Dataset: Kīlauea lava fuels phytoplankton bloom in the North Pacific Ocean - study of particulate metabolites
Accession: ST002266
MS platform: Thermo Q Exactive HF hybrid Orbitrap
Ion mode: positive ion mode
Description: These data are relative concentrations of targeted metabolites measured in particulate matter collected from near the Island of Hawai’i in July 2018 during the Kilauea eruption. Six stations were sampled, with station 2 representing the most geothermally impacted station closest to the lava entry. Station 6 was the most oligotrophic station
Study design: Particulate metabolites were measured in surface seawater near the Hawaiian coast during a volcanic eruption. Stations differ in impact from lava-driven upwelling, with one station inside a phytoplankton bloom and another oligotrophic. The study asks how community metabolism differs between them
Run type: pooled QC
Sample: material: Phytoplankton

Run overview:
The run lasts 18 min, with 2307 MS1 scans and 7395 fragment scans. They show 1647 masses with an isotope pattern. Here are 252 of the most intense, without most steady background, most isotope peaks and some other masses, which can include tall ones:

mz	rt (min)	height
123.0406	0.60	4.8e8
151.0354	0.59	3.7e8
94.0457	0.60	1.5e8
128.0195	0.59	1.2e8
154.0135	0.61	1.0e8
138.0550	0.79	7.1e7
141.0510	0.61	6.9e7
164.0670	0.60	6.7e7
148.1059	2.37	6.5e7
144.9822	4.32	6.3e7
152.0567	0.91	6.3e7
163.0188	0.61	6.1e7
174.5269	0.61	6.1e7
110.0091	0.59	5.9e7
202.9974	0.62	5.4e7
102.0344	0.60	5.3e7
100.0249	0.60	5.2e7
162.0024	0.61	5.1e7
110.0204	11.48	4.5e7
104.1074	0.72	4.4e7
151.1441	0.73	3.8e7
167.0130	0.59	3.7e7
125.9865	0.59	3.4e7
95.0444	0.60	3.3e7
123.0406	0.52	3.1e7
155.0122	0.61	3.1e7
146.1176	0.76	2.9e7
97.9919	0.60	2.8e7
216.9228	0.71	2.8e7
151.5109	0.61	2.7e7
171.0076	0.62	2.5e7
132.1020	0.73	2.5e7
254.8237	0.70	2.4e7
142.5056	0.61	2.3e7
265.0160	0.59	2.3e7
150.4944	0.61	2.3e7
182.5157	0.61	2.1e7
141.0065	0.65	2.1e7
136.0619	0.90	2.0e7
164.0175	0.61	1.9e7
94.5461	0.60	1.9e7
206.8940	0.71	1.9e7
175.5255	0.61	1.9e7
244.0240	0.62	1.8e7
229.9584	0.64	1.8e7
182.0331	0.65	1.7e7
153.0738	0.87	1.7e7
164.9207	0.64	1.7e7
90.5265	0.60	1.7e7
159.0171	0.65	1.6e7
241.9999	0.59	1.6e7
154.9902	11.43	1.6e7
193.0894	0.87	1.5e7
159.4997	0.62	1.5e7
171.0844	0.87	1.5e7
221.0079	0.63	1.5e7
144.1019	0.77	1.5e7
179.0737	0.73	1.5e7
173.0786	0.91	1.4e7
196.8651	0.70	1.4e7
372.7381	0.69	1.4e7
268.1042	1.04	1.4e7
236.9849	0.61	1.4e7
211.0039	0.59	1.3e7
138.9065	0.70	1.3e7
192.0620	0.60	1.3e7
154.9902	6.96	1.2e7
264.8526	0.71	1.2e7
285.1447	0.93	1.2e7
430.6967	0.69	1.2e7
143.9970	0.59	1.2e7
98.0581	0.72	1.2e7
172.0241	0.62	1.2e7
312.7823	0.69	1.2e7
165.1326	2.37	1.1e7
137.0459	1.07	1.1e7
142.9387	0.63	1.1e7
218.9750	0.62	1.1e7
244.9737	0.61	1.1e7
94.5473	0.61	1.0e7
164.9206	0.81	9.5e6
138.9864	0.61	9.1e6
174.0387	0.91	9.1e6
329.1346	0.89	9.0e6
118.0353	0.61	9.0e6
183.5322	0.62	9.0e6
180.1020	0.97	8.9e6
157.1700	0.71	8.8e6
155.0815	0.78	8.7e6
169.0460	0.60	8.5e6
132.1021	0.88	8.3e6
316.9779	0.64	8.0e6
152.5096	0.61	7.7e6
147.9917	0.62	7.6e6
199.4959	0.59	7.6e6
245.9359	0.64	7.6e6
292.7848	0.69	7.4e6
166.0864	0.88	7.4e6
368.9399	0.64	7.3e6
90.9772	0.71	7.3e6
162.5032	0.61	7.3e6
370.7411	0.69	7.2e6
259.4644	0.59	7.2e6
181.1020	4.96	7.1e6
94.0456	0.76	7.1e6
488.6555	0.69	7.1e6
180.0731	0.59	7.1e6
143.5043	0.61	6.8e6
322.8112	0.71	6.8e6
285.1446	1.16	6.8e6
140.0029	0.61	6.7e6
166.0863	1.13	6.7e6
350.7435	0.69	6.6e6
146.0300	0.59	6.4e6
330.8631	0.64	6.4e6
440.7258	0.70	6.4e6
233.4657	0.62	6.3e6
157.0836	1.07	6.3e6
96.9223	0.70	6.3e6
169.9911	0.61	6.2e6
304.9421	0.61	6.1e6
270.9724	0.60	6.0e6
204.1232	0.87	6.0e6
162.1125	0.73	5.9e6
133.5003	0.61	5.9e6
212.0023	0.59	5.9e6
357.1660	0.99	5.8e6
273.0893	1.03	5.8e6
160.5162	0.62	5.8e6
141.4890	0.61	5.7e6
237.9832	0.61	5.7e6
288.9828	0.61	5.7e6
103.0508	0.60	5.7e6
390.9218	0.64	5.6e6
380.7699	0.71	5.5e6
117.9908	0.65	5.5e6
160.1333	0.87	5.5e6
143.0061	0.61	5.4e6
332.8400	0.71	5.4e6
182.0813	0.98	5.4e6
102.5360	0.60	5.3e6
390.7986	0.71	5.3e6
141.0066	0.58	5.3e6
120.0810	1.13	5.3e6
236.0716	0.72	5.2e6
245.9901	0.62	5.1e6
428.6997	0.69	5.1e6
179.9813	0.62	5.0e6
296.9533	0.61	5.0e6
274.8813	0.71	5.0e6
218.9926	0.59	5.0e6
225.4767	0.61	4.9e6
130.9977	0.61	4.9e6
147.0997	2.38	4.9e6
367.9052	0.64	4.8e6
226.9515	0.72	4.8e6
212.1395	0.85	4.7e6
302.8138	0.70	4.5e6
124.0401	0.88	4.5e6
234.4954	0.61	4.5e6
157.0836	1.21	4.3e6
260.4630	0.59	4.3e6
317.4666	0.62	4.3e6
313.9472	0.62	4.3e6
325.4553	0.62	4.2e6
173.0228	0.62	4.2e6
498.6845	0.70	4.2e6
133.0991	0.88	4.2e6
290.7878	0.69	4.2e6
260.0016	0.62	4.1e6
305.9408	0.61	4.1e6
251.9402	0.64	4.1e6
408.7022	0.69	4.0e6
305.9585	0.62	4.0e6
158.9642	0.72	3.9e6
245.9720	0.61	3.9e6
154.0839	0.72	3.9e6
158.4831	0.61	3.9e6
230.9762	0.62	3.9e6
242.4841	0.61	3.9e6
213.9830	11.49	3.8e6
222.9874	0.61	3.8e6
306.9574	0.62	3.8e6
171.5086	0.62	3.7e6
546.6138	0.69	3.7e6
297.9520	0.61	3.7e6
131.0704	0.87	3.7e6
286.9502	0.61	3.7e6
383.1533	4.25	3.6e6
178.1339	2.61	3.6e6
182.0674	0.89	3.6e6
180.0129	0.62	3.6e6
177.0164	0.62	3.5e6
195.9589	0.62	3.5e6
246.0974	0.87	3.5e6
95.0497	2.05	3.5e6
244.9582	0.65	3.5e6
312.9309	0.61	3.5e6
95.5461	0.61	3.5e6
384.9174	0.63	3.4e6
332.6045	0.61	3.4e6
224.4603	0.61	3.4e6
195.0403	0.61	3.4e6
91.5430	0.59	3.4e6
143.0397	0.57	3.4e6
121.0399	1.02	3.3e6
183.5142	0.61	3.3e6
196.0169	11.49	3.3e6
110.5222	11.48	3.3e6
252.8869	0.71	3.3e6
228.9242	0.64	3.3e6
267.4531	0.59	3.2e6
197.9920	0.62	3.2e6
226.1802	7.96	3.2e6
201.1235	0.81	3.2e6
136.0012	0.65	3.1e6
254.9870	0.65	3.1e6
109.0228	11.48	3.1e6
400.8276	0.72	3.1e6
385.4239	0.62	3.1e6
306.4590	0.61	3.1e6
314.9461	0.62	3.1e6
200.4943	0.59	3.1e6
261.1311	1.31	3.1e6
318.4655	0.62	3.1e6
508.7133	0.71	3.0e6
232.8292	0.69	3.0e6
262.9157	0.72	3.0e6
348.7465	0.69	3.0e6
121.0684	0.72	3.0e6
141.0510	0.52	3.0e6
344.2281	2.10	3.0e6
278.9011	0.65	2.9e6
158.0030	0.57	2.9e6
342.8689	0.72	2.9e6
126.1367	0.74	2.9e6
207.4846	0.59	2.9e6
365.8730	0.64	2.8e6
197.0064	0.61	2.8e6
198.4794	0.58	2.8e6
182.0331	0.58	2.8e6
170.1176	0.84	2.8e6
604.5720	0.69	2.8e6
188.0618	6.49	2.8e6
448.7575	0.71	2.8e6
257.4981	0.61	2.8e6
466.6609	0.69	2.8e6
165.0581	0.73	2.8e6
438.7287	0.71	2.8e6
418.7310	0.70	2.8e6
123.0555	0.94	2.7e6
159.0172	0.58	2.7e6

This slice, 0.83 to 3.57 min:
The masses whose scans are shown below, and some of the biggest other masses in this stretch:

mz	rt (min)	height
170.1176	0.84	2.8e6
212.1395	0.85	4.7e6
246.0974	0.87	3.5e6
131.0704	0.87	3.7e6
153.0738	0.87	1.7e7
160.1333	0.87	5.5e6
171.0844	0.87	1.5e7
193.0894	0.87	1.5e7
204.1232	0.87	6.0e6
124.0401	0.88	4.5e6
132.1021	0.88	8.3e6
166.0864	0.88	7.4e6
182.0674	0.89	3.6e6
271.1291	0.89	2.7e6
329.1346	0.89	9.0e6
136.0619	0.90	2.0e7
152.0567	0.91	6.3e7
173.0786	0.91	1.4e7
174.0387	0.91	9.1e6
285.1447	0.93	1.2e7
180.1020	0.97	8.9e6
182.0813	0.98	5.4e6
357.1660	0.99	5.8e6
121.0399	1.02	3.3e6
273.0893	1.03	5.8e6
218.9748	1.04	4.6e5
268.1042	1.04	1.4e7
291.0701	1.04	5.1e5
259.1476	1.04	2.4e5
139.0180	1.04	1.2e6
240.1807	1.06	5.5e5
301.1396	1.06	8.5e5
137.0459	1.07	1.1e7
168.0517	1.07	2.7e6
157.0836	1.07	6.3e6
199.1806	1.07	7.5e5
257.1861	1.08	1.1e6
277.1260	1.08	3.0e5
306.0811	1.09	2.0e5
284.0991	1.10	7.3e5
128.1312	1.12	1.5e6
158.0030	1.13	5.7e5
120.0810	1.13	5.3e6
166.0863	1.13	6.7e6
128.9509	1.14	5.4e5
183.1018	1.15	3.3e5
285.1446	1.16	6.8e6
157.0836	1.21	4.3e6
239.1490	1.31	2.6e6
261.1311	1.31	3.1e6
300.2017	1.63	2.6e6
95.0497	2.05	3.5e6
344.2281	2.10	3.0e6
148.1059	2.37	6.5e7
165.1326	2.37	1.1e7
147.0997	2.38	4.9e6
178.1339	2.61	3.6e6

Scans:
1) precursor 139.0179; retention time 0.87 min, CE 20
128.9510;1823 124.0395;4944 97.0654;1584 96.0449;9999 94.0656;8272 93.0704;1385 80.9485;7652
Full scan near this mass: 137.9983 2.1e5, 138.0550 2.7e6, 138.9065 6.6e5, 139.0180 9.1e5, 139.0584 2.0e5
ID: No annotation. The spectrum may be mixed.

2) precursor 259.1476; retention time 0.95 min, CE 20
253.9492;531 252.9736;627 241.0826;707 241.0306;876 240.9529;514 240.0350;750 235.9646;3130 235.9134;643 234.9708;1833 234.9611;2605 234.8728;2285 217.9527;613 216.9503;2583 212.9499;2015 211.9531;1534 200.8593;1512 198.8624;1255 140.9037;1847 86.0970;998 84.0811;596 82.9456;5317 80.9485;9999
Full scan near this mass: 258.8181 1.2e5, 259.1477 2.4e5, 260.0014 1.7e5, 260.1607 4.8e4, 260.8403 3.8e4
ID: No confident match or formula.

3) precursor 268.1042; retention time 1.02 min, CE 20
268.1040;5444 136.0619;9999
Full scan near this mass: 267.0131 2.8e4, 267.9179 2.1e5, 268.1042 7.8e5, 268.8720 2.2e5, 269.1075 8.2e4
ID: Ion formula C10H14N5O4+; adduct and structure open.
Ranked candidates for C10H13N5O4 [M+H]+:
0.25 2-(hydroxymethyl)-5-(2-imino-1H-purin-9-yl)oxolane-3,4-diol, N=c1nc2c(c[nH]1)ncn2C1OC(CO)C(O)C1O
0.08 Adenosine, Nc1ncnc2c1ncn2C1OC(CO)C(O)C1O
0.07 2-(6-aminopurin-9-yl)-5-methoxyoxolane-3,4-diol, COC1OC(n2cnc3c(N)ncnc32)C(O)C1O
0.60 none of these
Annotated peaks:
136.0619 = C5H6N5+
268.1040 = C10H14N5O4+ precursor

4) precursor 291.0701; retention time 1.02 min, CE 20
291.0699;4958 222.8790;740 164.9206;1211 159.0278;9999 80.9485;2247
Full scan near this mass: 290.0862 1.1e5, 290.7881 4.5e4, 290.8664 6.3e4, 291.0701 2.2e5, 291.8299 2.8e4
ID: [M+Na]+ of C10H12N4O5; best candidate, uncertain: Inosine, O=c1nc[nH]c2c1ncn2C1OC(CO)C(O)C1O.
Ranked candidates for C10H12N4O5 [M+Na]+:
0.67 Inosine, O=c1nc[nH]c2c1ncn2C1OC(CO)C(O)C1O
0.06 Allopurinol riboside, OCC1OC(n2ncc3c(O)ncnc32)C(O)C1O
0.27 none of these
Annotated peaks:
159.0278 = C5H4N4NaO+
291.0699 = C10H12N4NaO5+ precursor

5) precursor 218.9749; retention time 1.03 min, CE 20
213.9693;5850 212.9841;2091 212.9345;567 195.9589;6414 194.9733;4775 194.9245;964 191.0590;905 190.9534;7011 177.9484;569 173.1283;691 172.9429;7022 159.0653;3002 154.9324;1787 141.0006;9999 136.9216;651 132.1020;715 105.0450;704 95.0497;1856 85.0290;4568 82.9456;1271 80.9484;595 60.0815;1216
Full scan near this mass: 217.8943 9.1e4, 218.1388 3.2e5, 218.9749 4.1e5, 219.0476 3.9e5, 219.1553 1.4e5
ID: Reads as inorganic or metal-containing ion. The spectrum may be mixed.

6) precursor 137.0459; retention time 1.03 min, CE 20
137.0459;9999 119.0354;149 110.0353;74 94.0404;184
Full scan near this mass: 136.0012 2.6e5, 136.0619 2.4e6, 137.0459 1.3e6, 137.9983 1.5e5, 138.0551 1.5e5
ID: C5H5N4O+; most likely C5H4N4O as [M+H]+. No structure assigned.
Annotated peaks:
94.0404 = C4H4N3+ (HNCO lost)
110.0353 = C4H4N3O+ (HCN lost)
119.0354 = C5H3N4+ (H2O lost)
137.0459 = C5H5N4O+ precursor

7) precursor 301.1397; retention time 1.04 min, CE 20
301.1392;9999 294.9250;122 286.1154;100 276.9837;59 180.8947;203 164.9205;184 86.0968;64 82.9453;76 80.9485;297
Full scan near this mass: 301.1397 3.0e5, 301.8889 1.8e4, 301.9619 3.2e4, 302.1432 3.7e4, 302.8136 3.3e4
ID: Ion formula C13H21N2O6+; adduct and structure open. A better scan would help confirm this.

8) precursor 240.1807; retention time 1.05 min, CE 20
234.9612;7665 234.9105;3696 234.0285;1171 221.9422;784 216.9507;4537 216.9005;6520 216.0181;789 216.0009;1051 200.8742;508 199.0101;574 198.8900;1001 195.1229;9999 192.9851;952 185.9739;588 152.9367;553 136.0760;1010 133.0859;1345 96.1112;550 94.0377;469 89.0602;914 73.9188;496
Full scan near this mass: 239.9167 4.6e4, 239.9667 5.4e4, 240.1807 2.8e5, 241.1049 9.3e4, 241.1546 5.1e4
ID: Ion formula probably C10H26NO5+. The call may need more than this one scan.

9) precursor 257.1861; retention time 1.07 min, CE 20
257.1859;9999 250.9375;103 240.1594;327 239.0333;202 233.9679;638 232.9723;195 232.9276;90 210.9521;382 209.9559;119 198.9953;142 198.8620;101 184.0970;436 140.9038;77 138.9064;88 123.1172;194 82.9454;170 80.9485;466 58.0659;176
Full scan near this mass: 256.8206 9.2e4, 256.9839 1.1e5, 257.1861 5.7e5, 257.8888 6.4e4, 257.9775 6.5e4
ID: Ion formula C13H25N2O3+; adduct and structure open. A better scan would help confirm this.

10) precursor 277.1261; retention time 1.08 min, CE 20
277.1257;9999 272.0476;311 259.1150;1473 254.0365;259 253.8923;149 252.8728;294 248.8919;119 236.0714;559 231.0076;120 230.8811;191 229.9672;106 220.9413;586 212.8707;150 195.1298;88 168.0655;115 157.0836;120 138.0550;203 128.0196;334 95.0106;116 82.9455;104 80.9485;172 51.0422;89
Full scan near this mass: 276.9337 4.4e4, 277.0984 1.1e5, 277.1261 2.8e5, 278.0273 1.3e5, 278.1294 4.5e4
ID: Precursor loses H2O to 259.1150. The spectrum may be mixed.

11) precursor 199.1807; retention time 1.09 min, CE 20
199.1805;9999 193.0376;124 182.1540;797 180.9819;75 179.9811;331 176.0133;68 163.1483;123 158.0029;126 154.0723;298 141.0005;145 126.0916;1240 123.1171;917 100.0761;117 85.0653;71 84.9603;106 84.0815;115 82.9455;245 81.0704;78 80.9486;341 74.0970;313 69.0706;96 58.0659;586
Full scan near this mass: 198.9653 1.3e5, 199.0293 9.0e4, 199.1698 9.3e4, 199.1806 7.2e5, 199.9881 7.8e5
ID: C11H23N2O+; most likely C11H22N2O as [M+H]+. No structure assigned.
Annotated peaks:
58.0659 = C3H8N+
69.0706 = C5H9+
74.0970 = C4H12N+
81.0704 = C6H9+
84.0815 = C5H10N+
85.0653 = C5H9O+
100.0761 = C5H10NO+ (C6H13N lost)
123.1171 = C9H15+ (C2H8N2O lost)
126.0916 = C7H12NO+ (C4H11N lost)
182.1540 = C11H20NO+ (NH3 lost)
199.1805 = C11H23N2O+ precursor

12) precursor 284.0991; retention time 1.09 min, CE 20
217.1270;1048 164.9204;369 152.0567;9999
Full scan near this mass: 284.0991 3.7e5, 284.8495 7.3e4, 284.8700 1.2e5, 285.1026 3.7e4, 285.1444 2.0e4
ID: C10H14N5O5+; most likely C10H13N5O5 as [M+H]+. No structure assigned.
Ranked candidates for C10H13N5O5 [M+H]+:
0.37 Guanosine, Nc1nc2c(ncn2C2OC(CO)C(O)C2O)c(=O)[nH]1
0.06 Crotonoside, Nc1nc(O)nc2c1ncn2C1OC(CO)C(O)C1O
0.03 7-beta-Ribofuranosylguanine, Nc1nc2ncn(C3OC(CO)C(O)C3O)c2c(=O)[nH]1
0.54 none of these
Annotated peaks:
152.0567 = C5H6N5O+

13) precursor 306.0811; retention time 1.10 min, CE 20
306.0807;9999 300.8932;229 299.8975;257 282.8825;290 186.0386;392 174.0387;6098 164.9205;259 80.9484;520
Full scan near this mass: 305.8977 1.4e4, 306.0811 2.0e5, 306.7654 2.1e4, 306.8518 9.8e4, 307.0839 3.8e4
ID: Comes out with scan 12, and together they fit one molecule, C10H13N5O5, as [M+H]+ there and [M+Na]+ here. The ion is then C10H13N5NaO5+.
Annotated peaks:
174.0387 = C5H5N5NaO+
306.0807 = C10H13N5NaO5+ precursor

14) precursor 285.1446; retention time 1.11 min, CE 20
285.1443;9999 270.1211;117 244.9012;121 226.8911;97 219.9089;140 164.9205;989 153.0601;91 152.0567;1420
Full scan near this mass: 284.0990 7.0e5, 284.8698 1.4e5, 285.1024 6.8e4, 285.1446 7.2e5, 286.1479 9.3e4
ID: [M+H]+ of C13H20N2O5: Palythene, CC=CNC1=C(OC)C(=NCC(=O)O)CC(O)(CO)C1. Class: Carboxylic acids and derivatives. A better scan would help confirm this.
Ranked candidates for C13H20N2O5 [M+H]+:
0.92 Palythene, CC=CNC1=C(OC)C(=NCC(=O)O)CC(O)(CO)C1
0.08 none of these
Annotated peaks:
152.0567 = C4H10NO5+
285.1443 = C13H21N2O5+ precursor

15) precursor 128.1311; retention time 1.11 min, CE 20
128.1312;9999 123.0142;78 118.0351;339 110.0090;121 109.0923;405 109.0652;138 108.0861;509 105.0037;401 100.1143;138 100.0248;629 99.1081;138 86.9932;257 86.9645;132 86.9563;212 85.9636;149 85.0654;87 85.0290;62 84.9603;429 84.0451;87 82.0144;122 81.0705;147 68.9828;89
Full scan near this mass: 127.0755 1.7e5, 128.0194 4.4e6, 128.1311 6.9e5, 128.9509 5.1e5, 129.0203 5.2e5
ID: Unknown. The spectrum may be mixed.

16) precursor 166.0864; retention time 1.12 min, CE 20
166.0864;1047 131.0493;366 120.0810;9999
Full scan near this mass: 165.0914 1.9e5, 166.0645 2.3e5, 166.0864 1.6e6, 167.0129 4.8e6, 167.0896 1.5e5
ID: [M+H]+ of C9H11NO2: Phenylalanine, NC(Cc1ccccc1)C(=O)O. Class: Carboxylic acids and derivatives.
Ranked candidates for C9H11NO2 [M+H]+:
0.93 Phenylalanine, NC(Cc1ccccc1)C(=O)O
0.07 none of these
Annotated peaks:
120.0810 = C8H10N+ phenylalanine immonium
166.0864 = C9H12NO2+ precursor

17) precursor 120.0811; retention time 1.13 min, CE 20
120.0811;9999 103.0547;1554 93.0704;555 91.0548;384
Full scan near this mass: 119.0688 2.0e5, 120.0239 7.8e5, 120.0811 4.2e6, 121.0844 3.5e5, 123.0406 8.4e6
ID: Elutes with scan 16, which has this ion among its fragments, so it may be a piece broken off in the ion source. Without that clue: Ion formula C8H10N+; adduct and structure open. May be an in-source fragment.
Annotated peaks:
91.0548 = C7H7+ (CH3N lost)
93.0704 = C7H9+ (HCN lost)
103.0547 = C8H7+ (NH3 lost)
120.0811 = C8H10N+ precursor

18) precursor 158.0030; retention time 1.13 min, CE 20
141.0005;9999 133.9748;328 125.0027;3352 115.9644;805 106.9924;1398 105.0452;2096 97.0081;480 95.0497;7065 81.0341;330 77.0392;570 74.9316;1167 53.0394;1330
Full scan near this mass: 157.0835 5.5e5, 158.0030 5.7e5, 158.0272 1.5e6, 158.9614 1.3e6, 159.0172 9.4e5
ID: Unknown. The spectrum may be mixed.

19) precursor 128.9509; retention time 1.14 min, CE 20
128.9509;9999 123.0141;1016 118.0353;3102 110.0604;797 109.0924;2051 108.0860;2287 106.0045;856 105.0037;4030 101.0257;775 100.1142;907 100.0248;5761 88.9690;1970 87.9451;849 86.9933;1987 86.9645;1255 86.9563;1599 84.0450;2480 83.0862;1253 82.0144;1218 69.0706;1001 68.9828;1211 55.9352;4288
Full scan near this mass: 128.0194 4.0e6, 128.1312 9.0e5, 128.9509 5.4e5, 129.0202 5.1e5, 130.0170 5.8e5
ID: Ion formula probably C2H3Cl2O2+. The call may need more than this one scan. The spectrum may be mixed.

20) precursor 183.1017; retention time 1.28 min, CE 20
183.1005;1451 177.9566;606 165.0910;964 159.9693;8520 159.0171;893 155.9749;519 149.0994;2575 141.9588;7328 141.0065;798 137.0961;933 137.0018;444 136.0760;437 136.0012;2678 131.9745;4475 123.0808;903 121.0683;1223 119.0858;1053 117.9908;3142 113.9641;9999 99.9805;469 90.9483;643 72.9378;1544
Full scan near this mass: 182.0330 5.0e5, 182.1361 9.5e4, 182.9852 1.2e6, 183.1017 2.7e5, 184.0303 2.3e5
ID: Ion formula probably C10H15O3+. The call may need more than this one scan. Much of the strong signal is not assigned to this ion. The spectrum may be mixed.

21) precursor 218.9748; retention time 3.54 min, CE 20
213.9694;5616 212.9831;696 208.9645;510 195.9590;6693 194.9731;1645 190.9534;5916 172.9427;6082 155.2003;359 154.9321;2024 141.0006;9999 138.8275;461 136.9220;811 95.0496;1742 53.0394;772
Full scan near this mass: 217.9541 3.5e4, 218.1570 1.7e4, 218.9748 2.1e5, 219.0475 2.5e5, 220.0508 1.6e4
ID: Reads as inorganic or metal-containing ion. The spectrum may be mixed.

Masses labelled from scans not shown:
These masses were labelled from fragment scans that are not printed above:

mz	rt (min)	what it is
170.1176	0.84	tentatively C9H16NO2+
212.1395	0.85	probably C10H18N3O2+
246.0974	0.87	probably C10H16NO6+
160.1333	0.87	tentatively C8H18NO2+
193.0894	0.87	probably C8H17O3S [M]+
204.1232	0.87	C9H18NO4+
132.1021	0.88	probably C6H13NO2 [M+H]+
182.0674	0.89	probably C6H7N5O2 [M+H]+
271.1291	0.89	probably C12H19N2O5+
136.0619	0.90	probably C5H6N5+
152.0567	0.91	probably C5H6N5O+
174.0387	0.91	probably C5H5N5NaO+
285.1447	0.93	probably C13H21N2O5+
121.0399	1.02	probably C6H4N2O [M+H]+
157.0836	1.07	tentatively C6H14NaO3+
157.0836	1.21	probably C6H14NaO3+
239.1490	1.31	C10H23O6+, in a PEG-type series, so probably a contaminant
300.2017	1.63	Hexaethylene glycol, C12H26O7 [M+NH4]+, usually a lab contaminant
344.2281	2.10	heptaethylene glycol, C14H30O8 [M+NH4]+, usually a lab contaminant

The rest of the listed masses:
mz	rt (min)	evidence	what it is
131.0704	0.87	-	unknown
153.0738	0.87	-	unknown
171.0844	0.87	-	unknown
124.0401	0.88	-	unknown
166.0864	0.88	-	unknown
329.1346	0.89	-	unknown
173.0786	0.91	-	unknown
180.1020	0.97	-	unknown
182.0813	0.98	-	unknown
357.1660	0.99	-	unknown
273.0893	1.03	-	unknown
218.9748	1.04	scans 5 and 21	probably an inorganic or metal-containing ion
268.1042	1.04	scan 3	C10H14N5O4+
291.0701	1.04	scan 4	tentatively Inosine, C10H12N4O5 [M+Na]+
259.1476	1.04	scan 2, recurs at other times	unknown (perhaps background, or a peak's tail)
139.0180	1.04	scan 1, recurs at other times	unknown (perhaps background, or a peak's tail)
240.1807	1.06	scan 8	tentatively C10H26NO5+, in a PEG-type series, so probably a contaminant
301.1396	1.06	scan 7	probably C13H21N2O6+
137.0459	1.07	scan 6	probably C5H4N4O [M+H]+
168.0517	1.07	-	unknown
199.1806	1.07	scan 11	probably C11H22N2O [M+H]+
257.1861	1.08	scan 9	probably C13H25N2O3+
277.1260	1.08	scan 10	unknown
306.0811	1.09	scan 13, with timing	probably [M+Na]+ of the molecule that gives 284.0991 (C10H13N5O5)
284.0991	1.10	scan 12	probably C10H13N5O5 [M+H]+
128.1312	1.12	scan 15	unknown
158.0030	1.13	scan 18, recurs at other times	unknown (perhaps background, or a peak's tail)
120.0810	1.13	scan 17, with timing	C8H10N+, probably an in-source fragment of the molecule that gives 166.0863 (Phenylalanine)
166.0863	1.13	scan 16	Phenylalanine, C9H11NO2 [M+H]+
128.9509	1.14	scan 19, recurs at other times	tentatively C2H3Cl2O2+ (the spectrum may be mixed) (perhaps background, or a peak's tail)
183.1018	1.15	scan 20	tentatively C10H15O3+ (the spectrum may be mixed)
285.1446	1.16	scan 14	likely Palythene, C13H20N2O5 [M+H]+
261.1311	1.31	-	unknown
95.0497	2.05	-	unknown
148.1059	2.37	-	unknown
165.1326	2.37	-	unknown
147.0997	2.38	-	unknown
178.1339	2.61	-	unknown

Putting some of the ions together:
- At 1.10 min, 2 masses probably come from one molecule, C10H13N5O5: 284.0991 [M+H]+ and 306.0811 [M+Na]+.
- At 1.13 min, 2 masses probably come from one molecule, Phenylalanine (C9H11NO2): 166.0863 [M+H]+ and 120.0810 fragment.